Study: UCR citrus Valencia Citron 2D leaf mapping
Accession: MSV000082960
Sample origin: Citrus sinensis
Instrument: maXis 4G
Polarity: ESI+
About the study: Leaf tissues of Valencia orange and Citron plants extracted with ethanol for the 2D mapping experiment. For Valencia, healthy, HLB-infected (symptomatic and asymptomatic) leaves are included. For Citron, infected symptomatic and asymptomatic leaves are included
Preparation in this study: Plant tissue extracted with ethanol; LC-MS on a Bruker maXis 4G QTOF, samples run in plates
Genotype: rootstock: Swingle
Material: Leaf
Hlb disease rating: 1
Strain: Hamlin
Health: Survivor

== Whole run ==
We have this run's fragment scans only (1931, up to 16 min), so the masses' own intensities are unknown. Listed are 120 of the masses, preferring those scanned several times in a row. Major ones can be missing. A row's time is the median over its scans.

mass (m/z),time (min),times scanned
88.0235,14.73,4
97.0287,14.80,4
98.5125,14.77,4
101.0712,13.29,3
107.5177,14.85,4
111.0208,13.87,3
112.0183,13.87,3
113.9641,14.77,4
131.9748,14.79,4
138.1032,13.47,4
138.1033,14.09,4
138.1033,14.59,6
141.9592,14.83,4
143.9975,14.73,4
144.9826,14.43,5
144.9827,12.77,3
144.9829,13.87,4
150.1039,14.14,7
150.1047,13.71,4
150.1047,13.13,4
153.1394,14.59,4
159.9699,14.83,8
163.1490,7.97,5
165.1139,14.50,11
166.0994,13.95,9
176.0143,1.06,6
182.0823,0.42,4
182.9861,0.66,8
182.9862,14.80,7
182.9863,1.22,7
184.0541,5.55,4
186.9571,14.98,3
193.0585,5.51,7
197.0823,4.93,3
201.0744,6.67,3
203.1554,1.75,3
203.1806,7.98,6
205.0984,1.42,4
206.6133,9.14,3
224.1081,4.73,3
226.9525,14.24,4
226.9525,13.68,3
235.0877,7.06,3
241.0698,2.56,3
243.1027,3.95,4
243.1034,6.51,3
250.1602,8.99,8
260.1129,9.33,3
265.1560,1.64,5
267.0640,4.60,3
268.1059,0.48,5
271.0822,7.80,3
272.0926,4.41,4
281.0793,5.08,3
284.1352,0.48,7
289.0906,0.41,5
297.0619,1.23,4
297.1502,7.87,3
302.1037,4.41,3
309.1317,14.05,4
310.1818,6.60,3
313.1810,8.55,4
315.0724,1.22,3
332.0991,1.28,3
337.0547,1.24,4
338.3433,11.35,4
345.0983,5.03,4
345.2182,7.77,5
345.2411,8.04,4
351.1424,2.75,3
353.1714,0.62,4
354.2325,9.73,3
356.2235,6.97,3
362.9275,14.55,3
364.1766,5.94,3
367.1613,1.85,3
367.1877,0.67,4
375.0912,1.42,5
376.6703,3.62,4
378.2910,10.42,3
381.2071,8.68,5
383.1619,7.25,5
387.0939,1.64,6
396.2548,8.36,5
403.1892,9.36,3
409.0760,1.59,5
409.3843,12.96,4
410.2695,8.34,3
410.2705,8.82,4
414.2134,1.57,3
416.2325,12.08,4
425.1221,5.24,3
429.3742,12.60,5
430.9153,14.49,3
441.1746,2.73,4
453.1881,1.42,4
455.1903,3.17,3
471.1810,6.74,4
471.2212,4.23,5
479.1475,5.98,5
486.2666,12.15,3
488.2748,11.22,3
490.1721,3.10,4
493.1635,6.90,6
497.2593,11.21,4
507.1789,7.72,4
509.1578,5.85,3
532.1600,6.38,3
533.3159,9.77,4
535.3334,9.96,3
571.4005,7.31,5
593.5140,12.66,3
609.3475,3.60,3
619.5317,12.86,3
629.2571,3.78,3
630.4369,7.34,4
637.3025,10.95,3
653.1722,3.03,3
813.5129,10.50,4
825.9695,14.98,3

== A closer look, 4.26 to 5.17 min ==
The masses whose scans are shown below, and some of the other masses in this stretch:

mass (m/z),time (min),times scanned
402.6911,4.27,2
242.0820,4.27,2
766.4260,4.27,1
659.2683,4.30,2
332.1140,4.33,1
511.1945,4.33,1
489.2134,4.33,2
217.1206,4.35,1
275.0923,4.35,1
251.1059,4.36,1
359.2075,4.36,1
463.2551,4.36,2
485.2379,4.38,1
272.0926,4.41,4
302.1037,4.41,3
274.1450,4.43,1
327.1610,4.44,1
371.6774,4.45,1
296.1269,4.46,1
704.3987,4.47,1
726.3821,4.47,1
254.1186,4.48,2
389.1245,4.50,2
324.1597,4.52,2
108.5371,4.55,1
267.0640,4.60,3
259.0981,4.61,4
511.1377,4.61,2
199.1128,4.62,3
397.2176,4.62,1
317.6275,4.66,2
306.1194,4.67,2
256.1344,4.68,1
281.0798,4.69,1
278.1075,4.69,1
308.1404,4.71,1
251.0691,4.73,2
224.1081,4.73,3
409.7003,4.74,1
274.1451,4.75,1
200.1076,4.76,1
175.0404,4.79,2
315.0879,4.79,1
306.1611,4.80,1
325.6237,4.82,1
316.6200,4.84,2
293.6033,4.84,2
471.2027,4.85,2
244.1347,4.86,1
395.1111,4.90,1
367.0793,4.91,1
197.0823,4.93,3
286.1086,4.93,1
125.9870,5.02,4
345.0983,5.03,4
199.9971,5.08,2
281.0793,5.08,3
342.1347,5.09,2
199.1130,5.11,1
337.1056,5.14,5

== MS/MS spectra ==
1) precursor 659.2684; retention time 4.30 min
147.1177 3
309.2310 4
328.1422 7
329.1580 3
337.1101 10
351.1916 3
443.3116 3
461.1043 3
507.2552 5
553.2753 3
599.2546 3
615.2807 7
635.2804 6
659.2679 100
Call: Ion C32H44NaO13+, likely [M+Na]+ of C32H44O13; structure open. Another ion of the same compound would help confirm this.
Peaks:
147.1177 = C11H15+
309.2310 = C15H33O6+
351.1916 = C21H28NaO3+
461.1043 = C20H22NaO11+
507.2552 = C25H40NaO9+
553.2753 = C30H42NaO8+
615.2807 = C31H44NaO11+
659.2679 = C32H44NaO13+ precursor

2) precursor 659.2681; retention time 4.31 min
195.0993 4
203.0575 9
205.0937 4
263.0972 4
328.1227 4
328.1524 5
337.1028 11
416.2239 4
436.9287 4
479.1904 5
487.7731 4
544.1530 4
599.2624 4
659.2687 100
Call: Ion C32H44NaO13+, likely [M+Na]+ of C32H44O13; structure open. Another ion of the same compound would help confirm this.
Peaks:
195.0993 = C9H16NaO3+
203.0575 = C8H11O6+
659.2687 = C32H44NaO13+ precursor

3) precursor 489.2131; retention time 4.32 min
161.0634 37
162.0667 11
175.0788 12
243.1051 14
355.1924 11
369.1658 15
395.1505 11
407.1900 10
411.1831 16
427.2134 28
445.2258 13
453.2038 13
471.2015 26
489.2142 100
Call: Tentative composition C26H33O9+.
Peaks:
355.1924 = C22H27O4+
395.1505 = C23H23O6+
407.1900 = C25H27O5+
411.1831 = C24H27O6+
427.2134 = C25H31O6+
445.2258 = C25H33O7+
471.2015 = C26H31O8+
489.2142 = C26H33O9+ precursor
Chance of each structure for C26H32O9 [M+H]+:
0.06 isolimonoic acid, CC1(C)OCC2(C(O)CC(=O)O)C1CC(=O)C1(C)C2CCC2(C)C(c3ccoc3)OC(=O)C3OC321
0.04 Ichangin, CC(C)(O)C1CC(=O)C2(C)C(CCC3(C)C(c4ccoc4)OC(=O)C4OC432)C12COC(=O)CC2O
0.04 Limonoate A-ring-lactone, CC1(C)OC2CC(=O)OCC23C1CC(=O)C1(C)C3CCC(C)(C(O)c2ccoc2)C12OC2C(=O)O
0.86 none of these

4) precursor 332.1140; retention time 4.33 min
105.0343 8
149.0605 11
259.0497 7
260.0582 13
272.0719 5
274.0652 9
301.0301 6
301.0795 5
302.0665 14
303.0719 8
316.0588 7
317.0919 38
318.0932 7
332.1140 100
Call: Ion C17H18NO6+, likely [M+H]+ of C17H17NO6; structure open. This scan alone may not settle the call.
Peaks:
105.0343 = C7H5O+
149.0605 = C9H9O2+
260.0582 = C13H10NO5+
302.0665 = C15H12NO6+
332.1140 = C17H18NO6+ precursor

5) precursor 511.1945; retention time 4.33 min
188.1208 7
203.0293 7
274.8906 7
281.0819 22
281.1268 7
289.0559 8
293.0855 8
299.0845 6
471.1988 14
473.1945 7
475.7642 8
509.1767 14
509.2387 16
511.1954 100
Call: Tentative composition C26H32NaO9+.

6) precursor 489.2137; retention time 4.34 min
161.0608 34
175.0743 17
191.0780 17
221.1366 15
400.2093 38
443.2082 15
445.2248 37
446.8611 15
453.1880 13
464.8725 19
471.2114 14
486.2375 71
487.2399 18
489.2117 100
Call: Tentative composition C26H33O9+. This scan alone may not settle the call.

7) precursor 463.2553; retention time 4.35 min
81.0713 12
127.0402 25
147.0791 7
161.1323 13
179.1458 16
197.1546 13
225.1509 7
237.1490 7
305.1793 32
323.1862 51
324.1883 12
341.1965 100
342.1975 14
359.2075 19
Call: Tentative composition C23H35N4O6+. This spectrum alone may not be enough to confirm it.
Peaks:
81.0713 = C6H9+
127.0402 = C6H7O3+
161.1323 = C12H17+
197.1546 = C12H21O2+
225.1509 = C13H21O3+
237.1490 = C14H21O3+
323.1862 = C18H27O5+
359.2075 = C19H27N4O3+

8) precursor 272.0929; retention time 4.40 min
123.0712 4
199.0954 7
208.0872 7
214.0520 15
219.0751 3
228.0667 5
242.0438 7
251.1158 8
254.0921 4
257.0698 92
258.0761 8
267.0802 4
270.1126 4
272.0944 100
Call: Ion C15H14NO4+, likely [M+H]+ of C15H13NO4; structure open. This scan alone may not settle the call.
Peaks:
214.0520 = C12H8NO3+
228.0667 = C13H10NO3+
242.0438 = C13H8NO4+
272.0944 = C15H14NO4+ precursor

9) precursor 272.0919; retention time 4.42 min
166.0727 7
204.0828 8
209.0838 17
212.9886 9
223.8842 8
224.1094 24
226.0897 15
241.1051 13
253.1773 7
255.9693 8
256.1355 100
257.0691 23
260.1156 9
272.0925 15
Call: The ion is C15H14NO4+. This scan alone may not settle the call. Some main peaks are unassigned, so the spectrum may be mixed.

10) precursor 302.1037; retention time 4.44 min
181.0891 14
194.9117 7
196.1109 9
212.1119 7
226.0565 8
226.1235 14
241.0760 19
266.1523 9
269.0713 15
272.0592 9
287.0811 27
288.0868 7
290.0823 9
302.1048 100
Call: The ion is C16H16NO5+. This scan alone may not settle the call.

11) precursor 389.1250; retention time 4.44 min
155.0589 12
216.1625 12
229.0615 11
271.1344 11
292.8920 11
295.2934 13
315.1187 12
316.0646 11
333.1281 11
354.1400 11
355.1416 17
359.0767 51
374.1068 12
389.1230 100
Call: Tentative composition C20H21O8+. This scan alone may not settle the call.

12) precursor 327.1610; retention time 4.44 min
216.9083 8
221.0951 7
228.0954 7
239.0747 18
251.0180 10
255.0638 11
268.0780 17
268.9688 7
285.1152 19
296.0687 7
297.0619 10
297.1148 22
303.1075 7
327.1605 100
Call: Tentative composition C20H23O4+. This scan alone may not settle the call.

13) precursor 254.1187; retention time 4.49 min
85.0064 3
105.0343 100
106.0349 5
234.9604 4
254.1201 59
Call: Tentative composition C16H16NO2+. This scan alone may not settle the call.
Peaks:
105.0343 = C7H5O+
254.1201 = C16H16NO2+ precursor

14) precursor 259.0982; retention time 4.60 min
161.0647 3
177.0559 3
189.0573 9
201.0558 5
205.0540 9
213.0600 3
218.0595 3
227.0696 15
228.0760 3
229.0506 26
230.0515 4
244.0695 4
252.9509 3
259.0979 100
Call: The ion is C15H15O4+. This scan alone may not settle the call.
Peaks:
177.0559 = C10H9O3+
201.0558 = C12H9O3+
227.0696 = C14H11O3+
229.0506 = C13H9O4+
259.0979 = C15H15O4+ precursor
Chance of each structure for C15H14O4 [M+H]+:
0.07 5-Methoxyseselin, COc1cc2c(c3oc(=O)ccc13)C=CC(C)(C)O2
0.05 4-methoxy-8,8-dimethylpyrano[2,3-f]chromen-2-one, COc1cc(=O)oc2c3c(ccc12)OC(C)(C)C=C3
0.04 Alloxanthoxyletin, COc1cc2oc(=O)ccc2c2c1C=CC(C)(C)O2
0.84 none of these

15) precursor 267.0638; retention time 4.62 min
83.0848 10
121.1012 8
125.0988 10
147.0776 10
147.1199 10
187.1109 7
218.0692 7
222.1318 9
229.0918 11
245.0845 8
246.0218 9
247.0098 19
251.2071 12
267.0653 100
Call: Tentative composition C14H12NaO4+. Another ion of the same compound would help confirm this.

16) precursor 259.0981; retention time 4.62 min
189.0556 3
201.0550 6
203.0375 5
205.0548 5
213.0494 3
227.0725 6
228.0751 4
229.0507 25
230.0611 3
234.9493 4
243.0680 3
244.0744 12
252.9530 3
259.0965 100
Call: Tentative composition C15H15O4+.
Peaks:
189.0556 = C11H9O3+
201.0550 = C12H9O3+
227.0725 = C14H11O3+
229.0507 = C13H9O4+
243.0680 = C14H11O4+
259.0965 = C15H15O4+ precursor
Chance of each structure for C15H14O4 [M+H]+:
0.10 Xanthoxyletin, COc1c2c(cc3oc(=O)ccc13)OC(C)(C)C=C2
0.05 5-Methoxyseselin, COc1cc2c(c3oc(=O)ccc13)C=CC(C)(C)O2
0.03 Alloxanthoxyletin, COc1cc2oc(=O)ccc2c2c1C=CC(C)(C)O2
0.82 none of these

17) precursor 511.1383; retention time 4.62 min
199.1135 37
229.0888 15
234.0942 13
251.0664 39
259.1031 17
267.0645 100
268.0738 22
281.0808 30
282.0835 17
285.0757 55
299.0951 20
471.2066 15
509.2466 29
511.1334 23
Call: Tentative composition C28H24NaO8+. Another ion of the same compound would help confirm this.
Peaks:
199.1135 = C14H15O+
229.0888 = C14H13O3+
299.0951 = C17H15O5+
511.1334 = C28H24NaO8+ precursor

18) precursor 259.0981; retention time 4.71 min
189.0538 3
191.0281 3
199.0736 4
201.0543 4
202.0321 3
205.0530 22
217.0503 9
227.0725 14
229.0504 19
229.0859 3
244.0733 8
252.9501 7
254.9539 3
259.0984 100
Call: The ion is C15H15O4+.
Peaks:
189.0538 = C11H9O3+
201.0543 = C12H9O3+
217.0503 = C12H9O4+
227.0725 = C14H11O3+
229.0504 = C13H9O4+
229.0859 = C14H13O3+
259.0984 = C15H15O4+ precursor

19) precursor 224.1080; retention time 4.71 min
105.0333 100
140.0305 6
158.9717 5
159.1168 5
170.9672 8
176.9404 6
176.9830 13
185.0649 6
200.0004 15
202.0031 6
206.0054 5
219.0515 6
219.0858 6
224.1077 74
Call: The ion is C15H14NO+. This scan alone may not settle the call.
Peaks:
105.0333 = C7H5O+
224.1077 = C15H14NO+ precursor

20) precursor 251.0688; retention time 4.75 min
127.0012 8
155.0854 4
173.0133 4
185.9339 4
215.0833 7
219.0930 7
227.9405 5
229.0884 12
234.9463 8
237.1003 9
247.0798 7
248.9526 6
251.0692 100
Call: The ion is C14H12NaO3+. Another ion of the same compound would help confirm this.

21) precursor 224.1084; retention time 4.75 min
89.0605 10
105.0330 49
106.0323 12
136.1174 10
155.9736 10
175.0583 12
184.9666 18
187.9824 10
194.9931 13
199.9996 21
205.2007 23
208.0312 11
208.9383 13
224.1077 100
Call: The ion is C15H14NO+. This scan alone may not settle the call.

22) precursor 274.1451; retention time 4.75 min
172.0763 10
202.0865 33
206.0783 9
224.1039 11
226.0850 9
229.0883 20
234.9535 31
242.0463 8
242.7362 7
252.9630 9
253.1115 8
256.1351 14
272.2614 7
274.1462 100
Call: Tentative composition C16H20NO3+.

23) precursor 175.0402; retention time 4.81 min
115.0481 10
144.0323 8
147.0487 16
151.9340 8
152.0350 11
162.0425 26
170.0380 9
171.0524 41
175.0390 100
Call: The ion is C10H7O3+. This scan alone may not settle the call.

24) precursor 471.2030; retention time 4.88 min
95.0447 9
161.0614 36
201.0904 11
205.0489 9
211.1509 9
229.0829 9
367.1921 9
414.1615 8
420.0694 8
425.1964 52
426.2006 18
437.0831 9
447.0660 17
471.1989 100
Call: [M+H]+ of C26H30O8; best candidate, uncertain: Limonin, CC1(C)OC2CC(=O)OCC23C1CC(=O)C1(C)C3CCC2(C)C(c3ccoc3)OC(=O)C3OC321.

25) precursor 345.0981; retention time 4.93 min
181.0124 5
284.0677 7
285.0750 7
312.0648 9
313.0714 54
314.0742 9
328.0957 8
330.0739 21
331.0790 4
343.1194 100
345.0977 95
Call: The ion is C18H17O7+.

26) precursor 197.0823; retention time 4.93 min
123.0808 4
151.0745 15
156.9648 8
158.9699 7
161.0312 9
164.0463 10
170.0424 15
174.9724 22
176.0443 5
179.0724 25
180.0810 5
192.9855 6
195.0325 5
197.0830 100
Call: Tentative composition C10H13O4+.

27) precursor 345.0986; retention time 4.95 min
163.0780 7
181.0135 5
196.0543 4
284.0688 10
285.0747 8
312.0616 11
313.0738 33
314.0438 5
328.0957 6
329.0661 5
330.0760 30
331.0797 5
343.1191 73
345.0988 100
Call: The ion is C18H17O7+. Likely class: Flavonoids.
Peaks:
181.0135 = C8H5O5+
285.0747 = C16H13O5+
313.0738 = C17H13O6+
329.0661 = C17H13O7+
345.0988 = C18H17O7+ precursor

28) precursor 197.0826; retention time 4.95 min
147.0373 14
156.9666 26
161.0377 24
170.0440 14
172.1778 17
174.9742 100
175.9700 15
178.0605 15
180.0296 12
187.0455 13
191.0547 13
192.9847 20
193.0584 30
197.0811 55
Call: The ion is C10H13O4+. This scan alone may not settle the call. Some main peaks are unassigned, so the spectrum may be mixed.

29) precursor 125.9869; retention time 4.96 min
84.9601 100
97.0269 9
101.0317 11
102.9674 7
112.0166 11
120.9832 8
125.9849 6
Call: Likely inorganic or metal-containing ion.

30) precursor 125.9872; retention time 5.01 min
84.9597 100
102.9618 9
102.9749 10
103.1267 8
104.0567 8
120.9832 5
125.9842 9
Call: Probably not a sample metabolite as such: calcium adduct ion, CaC3H4NO2+.

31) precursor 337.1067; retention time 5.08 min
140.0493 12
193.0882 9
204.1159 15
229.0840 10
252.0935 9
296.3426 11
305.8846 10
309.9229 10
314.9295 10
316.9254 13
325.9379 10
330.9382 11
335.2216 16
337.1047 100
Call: Tentative composition C18H18NaO5+. Another ion of the same compound would help confirm this.

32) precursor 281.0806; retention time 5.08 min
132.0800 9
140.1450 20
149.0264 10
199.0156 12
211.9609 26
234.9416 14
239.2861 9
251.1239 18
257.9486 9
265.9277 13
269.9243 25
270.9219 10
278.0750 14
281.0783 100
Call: The ion is C15H14NaO4+. Another ion of the same compound would help confirm this.

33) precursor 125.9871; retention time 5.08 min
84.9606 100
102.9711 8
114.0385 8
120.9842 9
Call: Likely inorganic or metal-containing ion.

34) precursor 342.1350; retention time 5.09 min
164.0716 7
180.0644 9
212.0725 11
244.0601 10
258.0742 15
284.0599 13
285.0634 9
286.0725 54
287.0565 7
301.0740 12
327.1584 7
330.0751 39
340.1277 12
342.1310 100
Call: Mass differences fit C4H8 to 286.0725.

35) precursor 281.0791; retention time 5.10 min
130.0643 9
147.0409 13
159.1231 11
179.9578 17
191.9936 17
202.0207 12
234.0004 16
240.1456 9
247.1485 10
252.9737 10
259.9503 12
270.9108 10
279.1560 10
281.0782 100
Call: The ion is C15H14NaO4+. Another ion of the same compound would help confirm this.

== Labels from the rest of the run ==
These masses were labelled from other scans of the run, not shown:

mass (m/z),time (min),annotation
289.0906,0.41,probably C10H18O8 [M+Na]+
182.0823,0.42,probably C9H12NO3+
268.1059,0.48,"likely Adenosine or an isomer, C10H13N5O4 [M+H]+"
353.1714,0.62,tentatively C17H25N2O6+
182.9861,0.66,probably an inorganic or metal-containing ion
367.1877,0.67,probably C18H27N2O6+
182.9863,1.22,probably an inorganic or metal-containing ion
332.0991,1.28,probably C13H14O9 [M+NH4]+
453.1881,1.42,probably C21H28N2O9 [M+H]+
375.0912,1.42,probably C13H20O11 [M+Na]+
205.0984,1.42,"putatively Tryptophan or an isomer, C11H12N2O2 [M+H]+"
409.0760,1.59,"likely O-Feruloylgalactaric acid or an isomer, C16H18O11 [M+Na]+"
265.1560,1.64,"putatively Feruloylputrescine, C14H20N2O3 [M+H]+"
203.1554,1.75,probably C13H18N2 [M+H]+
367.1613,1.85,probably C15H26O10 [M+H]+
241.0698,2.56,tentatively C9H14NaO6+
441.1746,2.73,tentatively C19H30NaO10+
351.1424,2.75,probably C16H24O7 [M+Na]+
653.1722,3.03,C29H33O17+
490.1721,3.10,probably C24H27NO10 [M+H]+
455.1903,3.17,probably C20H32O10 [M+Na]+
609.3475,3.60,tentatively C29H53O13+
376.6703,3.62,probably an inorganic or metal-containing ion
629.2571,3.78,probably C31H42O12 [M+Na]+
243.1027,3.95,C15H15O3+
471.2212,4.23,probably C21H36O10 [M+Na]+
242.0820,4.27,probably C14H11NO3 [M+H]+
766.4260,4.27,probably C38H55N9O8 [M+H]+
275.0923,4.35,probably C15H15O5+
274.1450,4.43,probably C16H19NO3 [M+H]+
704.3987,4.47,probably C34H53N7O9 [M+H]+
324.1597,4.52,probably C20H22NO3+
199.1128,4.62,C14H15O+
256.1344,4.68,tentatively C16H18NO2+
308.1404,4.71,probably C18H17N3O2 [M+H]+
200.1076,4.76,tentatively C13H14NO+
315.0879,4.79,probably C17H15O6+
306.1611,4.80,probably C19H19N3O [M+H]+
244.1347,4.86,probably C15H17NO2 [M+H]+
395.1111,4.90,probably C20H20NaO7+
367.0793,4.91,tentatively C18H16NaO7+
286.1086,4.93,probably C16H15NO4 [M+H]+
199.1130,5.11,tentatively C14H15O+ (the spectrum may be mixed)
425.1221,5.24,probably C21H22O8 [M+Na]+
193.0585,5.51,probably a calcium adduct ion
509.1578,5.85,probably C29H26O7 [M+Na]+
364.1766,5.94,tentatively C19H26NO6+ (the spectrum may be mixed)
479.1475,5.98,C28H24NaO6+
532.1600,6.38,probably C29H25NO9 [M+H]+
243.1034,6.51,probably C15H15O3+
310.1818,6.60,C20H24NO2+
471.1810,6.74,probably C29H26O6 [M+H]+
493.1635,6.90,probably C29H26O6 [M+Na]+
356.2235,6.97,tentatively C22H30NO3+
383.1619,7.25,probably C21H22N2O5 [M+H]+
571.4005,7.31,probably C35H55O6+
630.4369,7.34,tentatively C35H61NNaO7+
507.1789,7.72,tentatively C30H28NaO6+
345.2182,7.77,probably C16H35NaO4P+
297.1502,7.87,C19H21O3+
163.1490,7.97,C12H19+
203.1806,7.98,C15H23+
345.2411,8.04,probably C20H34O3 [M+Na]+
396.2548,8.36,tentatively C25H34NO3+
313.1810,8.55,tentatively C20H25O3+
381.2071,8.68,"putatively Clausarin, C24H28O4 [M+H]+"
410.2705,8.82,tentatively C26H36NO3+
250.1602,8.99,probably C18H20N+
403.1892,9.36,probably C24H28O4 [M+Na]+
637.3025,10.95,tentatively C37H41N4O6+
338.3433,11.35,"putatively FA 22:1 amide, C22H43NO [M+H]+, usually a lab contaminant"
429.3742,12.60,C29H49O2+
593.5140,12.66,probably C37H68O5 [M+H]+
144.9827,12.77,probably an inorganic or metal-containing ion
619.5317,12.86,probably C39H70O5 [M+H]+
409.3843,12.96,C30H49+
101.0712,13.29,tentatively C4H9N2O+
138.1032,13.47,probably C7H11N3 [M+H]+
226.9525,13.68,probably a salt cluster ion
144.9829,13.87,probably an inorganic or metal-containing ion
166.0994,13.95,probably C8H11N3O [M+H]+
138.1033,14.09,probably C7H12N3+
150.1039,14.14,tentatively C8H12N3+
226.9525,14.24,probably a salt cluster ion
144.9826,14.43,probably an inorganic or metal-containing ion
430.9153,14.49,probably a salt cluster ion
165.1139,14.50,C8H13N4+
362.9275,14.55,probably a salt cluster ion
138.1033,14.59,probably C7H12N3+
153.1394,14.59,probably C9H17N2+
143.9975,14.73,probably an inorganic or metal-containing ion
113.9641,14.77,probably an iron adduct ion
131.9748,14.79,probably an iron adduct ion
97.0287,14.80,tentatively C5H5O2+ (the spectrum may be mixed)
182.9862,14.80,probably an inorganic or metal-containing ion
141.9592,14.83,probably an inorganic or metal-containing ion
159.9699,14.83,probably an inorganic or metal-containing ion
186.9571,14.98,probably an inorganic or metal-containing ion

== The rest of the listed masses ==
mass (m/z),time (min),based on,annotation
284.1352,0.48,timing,probably [M+NH4]+ of the molecule that gives 289.0906 (C10H18O8)
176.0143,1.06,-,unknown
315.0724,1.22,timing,probably [M+H]+ of the molecule that gives 332.0991 (C13H14O9)
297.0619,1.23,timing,probably [M+H-H2O]+ of the molecule that gives 332.0991 (C13H14O9)
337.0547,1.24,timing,probably [M+Na]+ of the molecule that gives 332.0991 (C13H14O9)
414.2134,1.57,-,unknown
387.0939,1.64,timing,probably [M+H]+ of the molecule that gives 409.0760 (likely O-Feruloylgalactaric acid or an isomer)
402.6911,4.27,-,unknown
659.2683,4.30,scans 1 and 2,probably C32H44O13 [M+Na]+
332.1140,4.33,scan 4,probably C17H17NO6 [M+H]+
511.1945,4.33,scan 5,tentatively C26H32NaO9+
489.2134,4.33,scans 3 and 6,tentatively C26H33O9+
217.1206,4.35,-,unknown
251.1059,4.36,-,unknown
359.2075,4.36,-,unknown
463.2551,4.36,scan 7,tentatively C23H35N4O6+
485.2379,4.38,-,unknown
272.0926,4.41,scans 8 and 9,probably C15H13NO4 [M+H]+
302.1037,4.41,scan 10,probably C16H16NO5+
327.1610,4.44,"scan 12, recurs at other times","tentatively C20H23O4+ (perhaps background, or a peak's tail)"
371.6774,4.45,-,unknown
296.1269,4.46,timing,probably [M+Na]+ of the molecule that gives 274.1450 (C16H19NO3)
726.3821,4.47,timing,probably [M+Na]+ of the molecule that gives 704.3987 (C34H53N7O9)
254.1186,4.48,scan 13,tentatively C16H16NO2+
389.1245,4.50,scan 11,tentatively C20H21O8+
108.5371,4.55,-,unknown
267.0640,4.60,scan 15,tentatively C14H12NaO4+
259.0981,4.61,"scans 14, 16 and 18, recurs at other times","probably C15H15O4+ (perhaps background, or a peak's tail)"
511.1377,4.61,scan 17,tentatively C28H24NaO8+
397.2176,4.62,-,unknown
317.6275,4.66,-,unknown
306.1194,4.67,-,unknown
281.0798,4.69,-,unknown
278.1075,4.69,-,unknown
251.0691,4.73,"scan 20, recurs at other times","probably C14H12NaO3+ (perhaps background, or a peak's tail)"
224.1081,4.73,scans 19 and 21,probably C15H14NO+
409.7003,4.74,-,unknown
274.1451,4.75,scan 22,tentatively C16H20NO3+
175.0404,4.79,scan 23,probably C10H7O3+
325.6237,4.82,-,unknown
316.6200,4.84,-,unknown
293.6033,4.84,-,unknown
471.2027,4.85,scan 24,"tentatively Limonin, C26H30O8 [M+H]+"
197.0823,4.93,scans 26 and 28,tentatively C10H13O4+
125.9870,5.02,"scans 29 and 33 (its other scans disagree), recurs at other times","probably an inorganic or metal-containing ion (perhaps background, or a peak's tail)"
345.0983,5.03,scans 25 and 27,probably C18H17O7+
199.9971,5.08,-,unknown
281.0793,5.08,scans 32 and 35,probably C15H14NaO4+
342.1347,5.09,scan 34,unknown
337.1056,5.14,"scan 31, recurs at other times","tentatively C18H18NaO5+ (perhaps background, or a peak's tail)"
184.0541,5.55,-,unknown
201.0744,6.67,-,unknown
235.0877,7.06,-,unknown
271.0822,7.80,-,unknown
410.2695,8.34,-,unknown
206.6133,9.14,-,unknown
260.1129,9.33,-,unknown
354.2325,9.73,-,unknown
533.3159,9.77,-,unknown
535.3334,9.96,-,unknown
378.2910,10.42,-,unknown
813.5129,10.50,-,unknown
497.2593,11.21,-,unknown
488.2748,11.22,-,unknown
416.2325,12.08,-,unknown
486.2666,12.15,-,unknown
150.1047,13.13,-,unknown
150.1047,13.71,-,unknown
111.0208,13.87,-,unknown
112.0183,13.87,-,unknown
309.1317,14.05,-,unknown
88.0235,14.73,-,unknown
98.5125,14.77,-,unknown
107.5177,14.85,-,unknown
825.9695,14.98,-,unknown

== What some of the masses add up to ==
- At 0.41 min, 2 masses probably come from one molecule, C10H18O8: 289.0906 [M+Na]+ and 284.1352 [M+NH4]+.
- At 1.28 min, 4 masses probably come from one molecule, C13H14O9: 332.0991 [M+NH4]+, 315.0724 [M+H]+, 337.0547 [M+Na]+ and 297.0619 [M+H-H2O]+.
- At 1.59 min, 2 masses probably come from one molecule, likely O-Feruloylgalactaric acid or an isomer (C16H18O11): 409.0760 [M+Na]+ and 387.0939 [M+H]+.
- At 4.43 min, 2 masses probably come from one molecule, C16H19NO3: 274.1450 [M+H]+ and 296.1269 [M+Na]+.
- At 4.47 min, 2 masses probably come from one molecule, C34H53N7O9: 704.3987 [M+H]+ and 726.3821 [M+Na]+.